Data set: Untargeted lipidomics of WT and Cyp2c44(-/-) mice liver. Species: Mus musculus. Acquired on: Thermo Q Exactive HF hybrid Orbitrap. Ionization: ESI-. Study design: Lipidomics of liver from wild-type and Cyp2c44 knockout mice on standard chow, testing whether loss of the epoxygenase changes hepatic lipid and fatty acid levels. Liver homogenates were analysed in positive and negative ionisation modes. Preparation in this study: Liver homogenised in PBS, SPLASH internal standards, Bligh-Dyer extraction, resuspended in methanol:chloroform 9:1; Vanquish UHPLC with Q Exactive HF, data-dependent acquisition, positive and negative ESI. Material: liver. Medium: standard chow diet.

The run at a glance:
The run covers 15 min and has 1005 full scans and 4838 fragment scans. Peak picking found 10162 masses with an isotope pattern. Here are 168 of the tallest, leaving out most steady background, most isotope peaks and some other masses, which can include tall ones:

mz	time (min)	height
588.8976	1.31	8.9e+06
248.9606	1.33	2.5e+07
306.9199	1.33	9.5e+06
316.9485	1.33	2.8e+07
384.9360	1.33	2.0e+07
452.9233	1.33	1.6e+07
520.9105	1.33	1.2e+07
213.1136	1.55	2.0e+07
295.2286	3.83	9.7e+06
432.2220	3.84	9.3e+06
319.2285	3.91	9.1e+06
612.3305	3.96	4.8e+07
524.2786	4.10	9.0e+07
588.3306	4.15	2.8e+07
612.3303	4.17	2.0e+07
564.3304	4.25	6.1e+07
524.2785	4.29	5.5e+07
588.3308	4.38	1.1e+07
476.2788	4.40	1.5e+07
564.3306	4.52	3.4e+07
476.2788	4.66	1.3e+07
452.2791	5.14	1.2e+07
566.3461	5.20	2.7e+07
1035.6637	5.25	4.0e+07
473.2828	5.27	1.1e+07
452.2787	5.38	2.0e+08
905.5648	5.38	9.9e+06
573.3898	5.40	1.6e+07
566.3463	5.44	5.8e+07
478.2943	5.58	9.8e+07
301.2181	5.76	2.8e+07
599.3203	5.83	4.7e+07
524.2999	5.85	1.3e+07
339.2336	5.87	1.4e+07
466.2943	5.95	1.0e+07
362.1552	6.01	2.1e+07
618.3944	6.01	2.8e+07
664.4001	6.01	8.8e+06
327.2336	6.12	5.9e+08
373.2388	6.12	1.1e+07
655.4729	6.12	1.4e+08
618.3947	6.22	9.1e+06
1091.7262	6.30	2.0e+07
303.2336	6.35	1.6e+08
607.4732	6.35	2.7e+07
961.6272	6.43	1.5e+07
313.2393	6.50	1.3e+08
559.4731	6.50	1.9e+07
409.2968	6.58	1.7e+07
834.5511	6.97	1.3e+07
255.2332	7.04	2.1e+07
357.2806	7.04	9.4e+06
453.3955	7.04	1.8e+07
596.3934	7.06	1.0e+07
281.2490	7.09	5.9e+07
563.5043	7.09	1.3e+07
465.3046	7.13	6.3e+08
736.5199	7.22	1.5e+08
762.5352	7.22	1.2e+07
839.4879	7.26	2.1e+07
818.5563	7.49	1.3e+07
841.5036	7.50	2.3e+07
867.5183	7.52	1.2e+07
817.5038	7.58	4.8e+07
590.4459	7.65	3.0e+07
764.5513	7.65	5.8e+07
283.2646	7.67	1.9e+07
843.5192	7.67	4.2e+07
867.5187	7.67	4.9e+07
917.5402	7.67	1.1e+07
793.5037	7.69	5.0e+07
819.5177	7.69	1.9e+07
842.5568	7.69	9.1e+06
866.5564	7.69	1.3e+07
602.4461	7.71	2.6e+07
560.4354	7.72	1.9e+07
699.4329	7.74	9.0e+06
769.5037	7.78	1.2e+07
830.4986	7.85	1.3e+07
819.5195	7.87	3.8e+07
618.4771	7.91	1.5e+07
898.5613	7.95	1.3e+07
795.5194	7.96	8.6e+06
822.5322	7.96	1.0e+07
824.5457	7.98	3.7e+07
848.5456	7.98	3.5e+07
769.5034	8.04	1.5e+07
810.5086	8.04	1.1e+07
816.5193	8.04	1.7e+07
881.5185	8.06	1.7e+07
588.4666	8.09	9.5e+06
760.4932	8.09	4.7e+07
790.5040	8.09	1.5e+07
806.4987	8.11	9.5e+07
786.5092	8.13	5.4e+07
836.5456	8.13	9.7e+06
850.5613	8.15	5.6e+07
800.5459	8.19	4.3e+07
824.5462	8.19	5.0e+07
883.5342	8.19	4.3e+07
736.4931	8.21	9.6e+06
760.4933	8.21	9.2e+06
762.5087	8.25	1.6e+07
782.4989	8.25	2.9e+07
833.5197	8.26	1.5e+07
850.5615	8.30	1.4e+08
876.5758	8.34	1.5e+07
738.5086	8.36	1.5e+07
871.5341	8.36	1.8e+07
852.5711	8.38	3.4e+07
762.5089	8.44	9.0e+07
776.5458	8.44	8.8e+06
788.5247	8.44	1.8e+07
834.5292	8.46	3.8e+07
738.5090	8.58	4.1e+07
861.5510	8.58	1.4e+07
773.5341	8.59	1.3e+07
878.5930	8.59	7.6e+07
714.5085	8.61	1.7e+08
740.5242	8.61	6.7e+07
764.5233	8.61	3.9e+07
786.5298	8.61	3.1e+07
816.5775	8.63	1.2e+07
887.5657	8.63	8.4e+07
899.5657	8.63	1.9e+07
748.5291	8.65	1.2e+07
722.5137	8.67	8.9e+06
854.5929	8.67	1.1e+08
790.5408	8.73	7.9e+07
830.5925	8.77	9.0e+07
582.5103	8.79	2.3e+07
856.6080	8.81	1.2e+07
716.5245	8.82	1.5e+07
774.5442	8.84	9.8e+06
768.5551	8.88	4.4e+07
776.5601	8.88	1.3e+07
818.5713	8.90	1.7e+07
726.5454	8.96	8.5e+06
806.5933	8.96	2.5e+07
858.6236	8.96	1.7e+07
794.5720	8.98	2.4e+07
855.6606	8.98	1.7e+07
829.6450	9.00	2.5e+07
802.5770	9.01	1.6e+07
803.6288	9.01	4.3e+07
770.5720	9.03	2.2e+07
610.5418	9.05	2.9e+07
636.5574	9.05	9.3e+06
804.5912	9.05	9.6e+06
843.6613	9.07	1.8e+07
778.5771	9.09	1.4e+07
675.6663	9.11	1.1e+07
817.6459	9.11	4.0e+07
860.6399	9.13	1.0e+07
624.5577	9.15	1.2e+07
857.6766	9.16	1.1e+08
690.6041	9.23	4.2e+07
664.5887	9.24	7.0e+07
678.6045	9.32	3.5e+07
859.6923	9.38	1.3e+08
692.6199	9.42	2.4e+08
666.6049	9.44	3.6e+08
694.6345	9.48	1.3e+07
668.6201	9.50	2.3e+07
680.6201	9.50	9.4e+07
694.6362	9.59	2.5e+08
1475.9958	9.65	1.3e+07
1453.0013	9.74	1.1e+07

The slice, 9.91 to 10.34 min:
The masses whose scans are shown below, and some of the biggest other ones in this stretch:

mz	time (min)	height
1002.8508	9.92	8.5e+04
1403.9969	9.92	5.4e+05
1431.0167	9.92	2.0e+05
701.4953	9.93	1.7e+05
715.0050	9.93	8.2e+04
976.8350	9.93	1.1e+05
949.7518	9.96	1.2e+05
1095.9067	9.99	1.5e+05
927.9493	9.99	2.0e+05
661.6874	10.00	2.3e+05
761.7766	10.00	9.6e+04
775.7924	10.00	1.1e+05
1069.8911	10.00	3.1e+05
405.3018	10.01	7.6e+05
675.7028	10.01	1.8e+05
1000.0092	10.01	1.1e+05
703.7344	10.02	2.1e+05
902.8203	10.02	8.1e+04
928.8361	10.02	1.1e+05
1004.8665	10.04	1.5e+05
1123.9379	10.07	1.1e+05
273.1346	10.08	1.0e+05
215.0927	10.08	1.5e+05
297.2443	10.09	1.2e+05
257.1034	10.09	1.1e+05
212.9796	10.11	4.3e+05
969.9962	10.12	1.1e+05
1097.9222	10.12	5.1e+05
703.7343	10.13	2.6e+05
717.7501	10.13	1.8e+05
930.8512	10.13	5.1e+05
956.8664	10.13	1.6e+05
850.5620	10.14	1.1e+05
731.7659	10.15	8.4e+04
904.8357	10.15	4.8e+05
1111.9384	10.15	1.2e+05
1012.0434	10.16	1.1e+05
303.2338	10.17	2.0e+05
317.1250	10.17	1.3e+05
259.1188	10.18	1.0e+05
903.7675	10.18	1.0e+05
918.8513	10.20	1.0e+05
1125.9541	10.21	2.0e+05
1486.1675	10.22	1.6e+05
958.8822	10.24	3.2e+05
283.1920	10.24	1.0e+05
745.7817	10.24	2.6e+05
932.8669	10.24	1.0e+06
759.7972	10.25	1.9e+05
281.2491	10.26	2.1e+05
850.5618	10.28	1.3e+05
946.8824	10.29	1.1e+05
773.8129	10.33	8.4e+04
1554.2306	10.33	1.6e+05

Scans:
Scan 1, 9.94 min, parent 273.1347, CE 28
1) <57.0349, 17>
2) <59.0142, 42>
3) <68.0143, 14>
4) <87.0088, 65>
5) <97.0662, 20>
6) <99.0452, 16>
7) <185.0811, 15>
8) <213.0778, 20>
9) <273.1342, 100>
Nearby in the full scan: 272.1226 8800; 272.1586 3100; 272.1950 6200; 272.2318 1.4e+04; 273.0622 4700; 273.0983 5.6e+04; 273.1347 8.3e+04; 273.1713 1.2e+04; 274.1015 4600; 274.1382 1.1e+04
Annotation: Ion formula C13H21O6-; adduct and structure open. (p = 1.00)

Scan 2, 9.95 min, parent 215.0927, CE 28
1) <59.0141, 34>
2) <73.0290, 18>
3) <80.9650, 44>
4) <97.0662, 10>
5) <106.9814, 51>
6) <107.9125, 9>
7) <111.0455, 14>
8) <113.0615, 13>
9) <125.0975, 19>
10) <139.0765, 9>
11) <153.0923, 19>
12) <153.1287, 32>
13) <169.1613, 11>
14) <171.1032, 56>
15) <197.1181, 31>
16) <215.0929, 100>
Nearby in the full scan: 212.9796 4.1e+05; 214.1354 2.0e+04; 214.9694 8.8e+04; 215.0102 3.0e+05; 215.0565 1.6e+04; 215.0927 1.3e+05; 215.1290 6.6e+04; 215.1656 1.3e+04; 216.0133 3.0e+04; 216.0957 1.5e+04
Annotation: Ion formula C10H15O5-; adduct and structure open. (p = 1.00)

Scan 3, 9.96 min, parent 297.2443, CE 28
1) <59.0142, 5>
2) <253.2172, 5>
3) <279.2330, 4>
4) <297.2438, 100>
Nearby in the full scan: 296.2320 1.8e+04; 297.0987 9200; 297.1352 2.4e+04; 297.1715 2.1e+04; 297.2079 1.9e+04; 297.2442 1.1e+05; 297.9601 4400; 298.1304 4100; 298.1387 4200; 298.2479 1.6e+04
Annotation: Ion formula C18H33O3-; adduct and structure open. (p = 1.00)

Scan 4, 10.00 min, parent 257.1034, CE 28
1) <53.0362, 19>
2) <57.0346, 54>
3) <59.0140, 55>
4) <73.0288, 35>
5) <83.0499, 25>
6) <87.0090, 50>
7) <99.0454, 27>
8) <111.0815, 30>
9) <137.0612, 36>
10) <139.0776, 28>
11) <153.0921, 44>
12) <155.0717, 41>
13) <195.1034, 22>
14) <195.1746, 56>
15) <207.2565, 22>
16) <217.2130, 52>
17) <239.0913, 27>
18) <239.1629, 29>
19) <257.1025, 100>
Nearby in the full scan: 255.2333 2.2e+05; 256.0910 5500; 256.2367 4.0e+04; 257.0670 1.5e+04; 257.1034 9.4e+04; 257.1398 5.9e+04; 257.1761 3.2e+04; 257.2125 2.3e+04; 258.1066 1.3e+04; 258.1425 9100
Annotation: Ion formula C12H17O6-; adduct and structure open. (p = 0.99) The spectrum may be mixed.

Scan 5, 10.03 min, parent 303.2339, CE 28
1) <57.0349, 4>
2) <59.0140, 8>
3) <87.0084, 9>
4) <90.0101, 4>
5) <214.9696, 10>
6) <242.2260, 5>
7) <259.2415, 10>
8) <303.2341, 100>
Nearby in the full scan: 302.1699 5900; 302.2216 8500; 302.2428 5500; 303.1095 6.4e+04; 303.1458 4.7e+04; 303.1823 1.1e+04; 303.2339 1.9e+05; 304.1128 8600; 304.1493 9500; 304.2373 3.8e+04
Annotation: Tentative composition C20H31O2-. This scan alone may not settle the call.

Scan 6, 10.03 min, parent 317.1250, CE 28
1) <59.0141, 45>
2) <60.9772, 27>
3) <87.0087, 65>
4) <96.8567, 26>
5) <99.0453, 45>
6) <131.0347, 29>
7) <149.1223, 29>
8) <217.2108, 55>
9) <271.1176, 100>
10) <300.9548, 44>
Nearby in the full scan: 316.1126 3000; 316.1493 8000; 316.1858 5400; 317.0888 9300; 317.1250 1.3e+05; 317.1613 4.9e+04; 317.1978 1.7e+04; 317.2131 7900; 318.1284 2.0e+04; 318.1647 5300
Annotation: Ion formula C14H21O8-; adduct and structure open. This scan alone may not settle the call.

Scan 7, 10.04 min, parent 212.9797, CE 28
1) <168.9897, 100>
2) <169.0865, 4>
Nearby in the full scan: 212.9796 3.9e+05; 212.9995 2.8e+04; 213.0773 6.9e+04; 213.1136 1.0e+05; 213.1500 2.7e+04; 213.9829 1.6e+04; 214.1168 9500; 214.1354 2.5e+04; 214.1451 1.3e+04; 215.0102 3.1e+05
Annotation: Tentatively PFBA, O=C(O)C(F)(F)C(F)(F)C(F)(F)F (C4HF7O2, [M-H]-). (p = 0.58). Class: Alkyl halides.
Possible structures for C4HF7O2 [M-H]- (probability):
- PFBA, O=C(O)C(F)(F)C(F)(F)C(F)(F)F, p=0.58
- none of these, p=0.42

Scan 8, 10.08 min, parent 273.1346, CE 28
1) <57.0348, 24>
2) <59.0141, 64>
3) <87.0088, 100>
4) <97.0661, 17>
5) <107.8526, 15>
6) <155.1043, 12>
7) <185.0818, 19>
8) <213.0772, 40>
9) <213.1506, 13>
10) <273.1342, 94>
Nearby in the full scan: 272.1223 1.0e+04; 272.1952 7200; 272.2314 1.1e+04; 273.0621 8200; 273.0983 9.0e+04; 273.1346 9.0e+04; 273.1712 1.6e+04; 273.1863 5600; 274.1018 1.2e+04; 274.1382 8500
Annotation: Ion formula C13H21O6-; adduct and structure open. (p = 1.00)

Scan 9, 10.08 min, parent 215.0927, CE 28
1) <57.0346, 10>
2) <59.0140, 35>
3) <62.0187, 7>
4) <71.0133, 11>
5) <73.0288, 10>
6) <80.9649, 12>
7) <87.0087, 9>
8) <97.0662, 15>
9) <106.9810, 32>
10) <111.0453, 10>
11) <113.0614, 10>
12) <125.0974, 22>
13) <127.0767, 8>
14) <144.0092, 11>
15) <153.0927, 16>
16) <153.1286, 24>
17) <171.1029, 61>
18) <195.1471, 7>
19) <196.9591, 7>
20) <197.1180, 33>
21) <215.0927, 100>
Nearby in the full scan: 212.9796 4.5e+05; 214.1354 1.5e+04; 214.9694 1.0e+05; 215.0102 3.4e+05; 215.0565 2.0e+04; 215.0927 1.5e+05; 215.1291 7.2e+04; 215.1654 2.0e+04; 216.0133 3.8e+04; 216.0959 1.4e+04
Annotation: Ion formula C10H15O5-; adduct and structure open. (p = 1.00)

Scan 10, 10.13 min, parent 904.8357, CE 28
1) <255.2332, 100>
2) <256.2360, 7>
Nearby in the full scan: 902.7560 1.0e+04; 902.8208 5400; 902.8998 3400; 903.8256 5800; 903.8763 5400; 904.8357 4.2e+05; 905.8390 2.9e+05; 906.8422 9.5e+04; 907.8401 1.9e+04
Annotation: Tentative composition C57H110NO6-. This scan alone may not settle the call. (p = 0.82)

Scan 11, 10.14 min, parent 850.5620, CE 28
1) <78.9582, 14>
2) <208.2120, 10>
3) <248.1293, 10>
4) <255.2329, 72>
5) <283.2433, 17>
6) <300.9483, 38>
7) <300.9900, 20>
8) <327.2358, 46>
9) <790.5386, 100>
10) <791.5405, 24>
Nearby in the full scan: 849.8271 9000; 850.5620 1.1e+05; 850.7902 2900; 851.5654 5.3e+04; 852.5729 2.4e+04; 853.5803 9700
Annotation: Lipid PC 38:6 (C46H80NO8P, [M+HCOO]-); chains and positions are not fixed. (p = 0.92)

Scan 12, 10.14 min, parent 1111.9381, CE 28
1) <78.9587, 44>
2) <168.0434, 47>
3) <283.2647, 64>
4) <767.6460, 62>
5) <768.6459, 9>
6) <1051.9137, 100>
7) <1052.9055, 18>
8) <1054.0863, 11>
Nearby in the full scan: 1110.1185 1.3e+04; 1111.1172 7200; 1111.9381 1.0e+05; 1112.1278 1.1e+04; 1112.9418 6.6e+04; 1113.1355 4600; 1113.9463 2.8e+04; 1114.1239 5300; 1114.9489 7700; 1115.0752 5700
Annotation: Tentative composition C65H128N2O9P-. (p = 0.58).
Possible structures for C64H127N2O7P [M+HCOO]- (probability):
- CCCCCCCCCCCCC=CC(OC(=O)CCCCCCCCCCCCCCCCC)C(COP(=O)([O-])OCC[N+](C)(C)C)NC(=O)CCCCCCCCCCCCCCCCCCCCCCC, p=0.25
- none of these, p=0.75

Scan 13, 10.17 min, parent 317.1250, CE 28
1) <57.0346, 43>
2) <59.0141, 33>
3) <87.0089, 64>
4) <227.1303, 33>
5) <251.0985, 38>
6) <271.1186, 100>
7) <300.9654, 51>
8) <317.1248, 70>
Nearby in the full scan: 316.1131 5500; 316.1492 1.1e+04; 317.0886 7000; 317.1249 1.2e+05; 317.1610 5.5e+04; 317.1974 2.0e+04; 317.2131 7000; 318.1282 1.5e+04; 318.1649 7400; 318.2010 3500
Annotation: Ion formula C14H21O8-; adduct and structure open. (p = 0.99)

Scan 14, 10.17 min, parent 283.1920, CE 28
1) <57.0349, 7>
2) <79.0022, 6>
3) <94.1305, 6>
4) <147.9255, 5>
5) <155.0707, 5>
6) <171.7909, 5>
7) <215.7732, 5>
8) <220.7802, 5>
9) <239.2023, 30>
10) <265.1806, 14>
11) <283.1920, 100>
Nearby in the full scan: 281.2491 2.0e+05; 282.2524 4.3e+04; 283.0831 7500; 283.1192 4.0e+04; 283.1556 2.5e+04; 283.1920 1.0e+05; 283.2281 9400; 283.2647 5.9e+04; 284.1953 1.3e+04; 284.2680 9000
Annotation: Ion formula C16H27O4-; adduct and structure open. (p = 0.98).
Possible structures for C16H28O4 [M-H]- (probability):
- Koninginin A, CCCCCCC1OC23OC1CCC2C(O)CCC3O, p=0.21
- 10-Hexyl-11,12-dioxatricyclo[7.2.1.01,6]dodecane-2,3-diol, CCCCCCC1OC23OC1CCC2CCC(O)C3O, p=0.04
- none of these, p=0.75

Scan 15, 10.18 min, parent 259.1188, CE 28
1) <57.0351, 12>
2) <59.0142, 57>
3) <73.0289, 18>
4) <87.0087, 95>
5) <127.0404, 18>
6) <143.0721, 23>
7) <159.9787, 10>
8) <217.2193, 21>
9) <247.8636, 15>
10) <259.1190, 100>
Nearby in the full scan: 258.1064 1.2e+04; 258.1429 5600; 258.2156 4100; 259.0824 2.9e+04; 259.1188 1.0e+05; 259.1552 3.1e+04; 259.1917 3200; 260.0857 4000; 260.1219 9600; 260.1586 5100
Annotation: Ion formula C12H19O6-; adduct and structure open. (p = 1.00)

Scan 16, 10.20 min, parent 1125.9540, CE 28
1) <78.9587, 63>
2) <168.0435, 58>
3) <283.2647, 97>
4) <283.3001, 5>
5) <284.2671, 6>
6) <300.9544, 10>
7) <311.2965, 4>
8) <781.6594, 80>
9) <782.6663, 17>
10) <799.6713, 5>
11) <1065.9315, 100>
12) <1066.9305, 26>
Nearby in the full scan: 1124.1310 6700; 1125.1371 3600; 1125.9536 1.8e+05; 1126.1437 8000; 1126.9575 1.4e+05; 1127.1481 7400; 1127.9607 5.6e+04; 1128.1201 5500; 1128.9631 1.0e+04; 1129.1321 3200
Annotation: [M+HCOO]- of C65H129N2O7P; a weak lead is CCCCCCCCCCCCCC=CC(OC(=O)CCCCCCCCCCCCCCCCC)C(COP(=O)([O-])OCC[N+](C)(C)C)NC(=O)CCCCCCCCCCCCCCCCCCCCCCC or something close to it. (p = 0.51).
Possible structures for C65H129N2O7P [M+HCOO]- (probability):
- CCCCCCCCCCCCCC=CC(OC(=O)CCCCCCCCCCCCCCCCC)C(COP(=O)([O-])OCC[N+](C)(C)C)NC(=O)CCCCCCCCCCCCCCCCCCCCCCC, p=0.16
- CCCCCCCCCCCC=CC(OC(=O)CCCCCCCCCCCCCCCCC)C(COP(=O)([O-])OCC[N+](C)(C)C)NC(=O)CCCCCCCCCCCCCCCCCCCCCCCCC, p=0.07
- none of these, p=0.77

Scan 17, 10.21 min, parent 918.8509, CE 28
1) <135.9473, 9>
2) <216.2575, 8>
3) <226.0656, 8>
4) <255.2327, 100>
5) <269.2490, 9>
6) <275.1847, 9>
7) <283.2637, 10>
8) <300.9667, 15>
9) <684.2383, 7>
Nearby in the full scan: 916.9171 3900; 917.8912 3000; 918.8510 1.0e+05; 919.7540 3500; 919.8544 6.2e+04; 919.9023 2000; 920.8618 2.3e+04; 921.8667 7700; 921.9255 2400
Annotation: Tentative composition C58H112NO6-. (p = 0.87) Class: Fatty Acyls.

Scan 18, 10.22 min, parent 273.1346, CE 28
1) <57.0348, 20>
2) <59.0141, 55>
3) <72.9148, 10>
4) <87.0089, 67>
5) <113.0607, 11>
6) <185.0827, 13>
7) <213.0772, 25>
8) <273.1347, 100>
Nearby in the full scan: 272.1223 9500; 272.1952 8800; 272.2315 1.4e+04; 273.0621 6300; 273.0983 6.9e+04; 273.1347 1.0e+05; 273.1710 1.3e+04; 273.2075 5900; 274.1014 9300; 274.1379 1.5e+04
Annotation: Ion formula C13H21O6-; adduct and structure open. (p = 1.00)

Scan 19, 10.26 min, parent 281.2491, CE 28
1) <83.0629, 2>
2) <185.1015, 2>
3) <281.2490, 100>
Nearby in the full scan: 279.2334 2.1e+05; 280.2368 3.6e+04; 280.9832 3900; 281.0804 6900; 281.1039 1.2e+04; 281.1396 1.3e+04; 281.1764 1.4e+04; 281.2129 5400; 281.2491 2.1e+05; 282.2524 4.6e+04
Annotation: Tentative composition C18H33O2-. May be an in-source fragment.

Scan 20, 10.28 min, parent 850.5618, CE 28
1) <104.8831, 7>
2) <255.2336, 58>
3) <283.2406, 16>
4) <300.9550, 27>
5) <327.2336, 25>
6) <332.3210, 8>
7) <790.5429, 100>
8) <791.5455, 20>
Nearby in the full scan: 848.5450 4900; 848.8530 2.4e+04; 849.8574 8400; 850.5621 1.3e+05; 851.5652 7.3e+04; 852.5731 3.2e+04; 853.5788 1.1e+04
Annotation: The fragments point to phosphatidylcholine: PC 16:0_22:6, C46H80NO8P, [M+HCOO]-.

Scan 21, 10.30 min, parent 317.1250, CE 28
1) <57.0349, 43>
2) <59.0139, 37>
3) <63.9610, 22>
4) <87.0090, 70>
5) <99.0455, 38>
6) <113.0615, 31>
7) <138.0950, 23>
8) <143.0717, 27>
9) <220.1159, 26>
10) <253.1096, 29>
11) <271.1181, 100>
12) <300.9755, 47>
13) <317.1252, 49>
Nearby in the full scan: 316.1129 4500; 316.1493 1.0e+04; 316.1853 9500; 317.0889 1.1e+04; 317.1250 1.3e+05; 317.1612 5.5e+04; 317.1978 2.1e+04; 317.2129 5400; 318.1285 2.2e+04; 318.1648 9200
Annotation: Ion formula C14H21O8-; adduct and structure open. (p = 0.94)

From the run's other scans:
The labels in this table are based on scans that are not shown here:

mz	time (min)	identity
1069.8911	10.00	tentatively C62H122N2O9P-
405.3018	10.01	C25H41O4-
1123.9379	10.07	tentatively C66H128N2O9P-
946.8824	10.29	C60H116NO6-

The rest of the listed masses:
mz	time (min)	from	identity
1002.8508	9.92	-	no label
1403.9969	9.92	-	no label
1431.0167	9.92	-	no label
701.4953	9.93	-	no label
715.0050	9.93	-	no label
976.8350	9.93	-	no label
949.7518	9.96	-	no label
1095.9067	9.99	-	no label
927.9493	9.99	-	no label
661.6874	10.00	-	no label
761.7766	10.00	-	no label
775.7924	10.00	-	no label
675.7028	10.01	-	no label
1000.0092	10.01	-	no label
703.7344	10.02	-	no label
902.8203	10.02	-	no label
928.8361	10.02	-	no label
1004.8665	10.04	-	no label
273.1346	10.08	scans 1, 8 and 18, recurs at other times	C13H21O6- (perhaps background, or a peak's tail)
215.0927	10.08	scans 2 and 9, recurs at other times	C10H15O5- (perhaps background, or a peak's tail)
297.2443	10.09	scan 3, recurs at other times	C18H33O3- (perhaps background, or a peak's tail)
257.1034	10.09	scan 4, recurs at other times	C12H17O6- (the spectrum may be mixed) (perhaps background, or a peak's tail)
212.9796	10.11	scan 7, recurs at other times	tentatively PFBA, C4HF7O2 [M-H]-, usually a lab contaminant (perhaps background, or a peak's tail)
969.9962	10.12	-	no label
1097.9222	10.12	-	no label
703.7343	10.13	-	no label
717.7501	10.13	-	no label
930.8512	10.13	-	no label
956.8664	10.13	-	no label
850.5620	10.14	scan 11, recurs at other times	PC 38:6, C46H80NO8P [M+HCOO]- (perhaps background, or a peak's tail)
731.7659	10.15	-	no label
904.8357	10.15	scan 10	tentatively C57H110NO6-
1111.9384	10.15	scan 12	tentatively C65H128N2O9P-
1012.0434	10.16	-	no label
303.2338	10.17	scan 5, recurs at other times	tentatively C20H31O2- (perhaps background, or a peak's tail)
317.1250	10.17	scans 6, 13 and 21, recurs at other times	probably C14H21O8- (perhaps background, or a peak's tail)
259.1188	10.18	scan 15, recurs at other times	C12H19O6- (perhaps background, or a peak's tail)
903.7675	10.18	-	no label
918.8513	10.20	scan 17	tentatively C58H112NO6-
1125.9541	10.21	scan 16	tentatively CCCCCCCCCCCCCC=CC(OC(=O)CCCCCCCCCCCCCCCCC)C(COP(=O)([O-])OCC[N+](C)(C)C)NC(=O)CCCCCCCCCCCCCCCCCCCCCCC or an isomer, C65H129N2O7P [M+HCOO]-
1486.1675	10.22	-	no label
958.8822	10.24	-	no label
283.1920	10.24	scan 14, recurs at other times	C16H27O4- (perhaps background, or a peak's tail)
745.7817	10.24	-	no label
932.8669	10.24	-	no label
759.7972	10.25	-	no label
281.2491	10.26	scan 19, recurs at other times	tentatively C18H33O2- (perhaps background, or a peak's tail)
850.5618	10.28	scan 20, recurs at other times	PC 16:0_22:6, C46H80NO8P [M+HCOO]- (perhaps background, or a peak's tail)
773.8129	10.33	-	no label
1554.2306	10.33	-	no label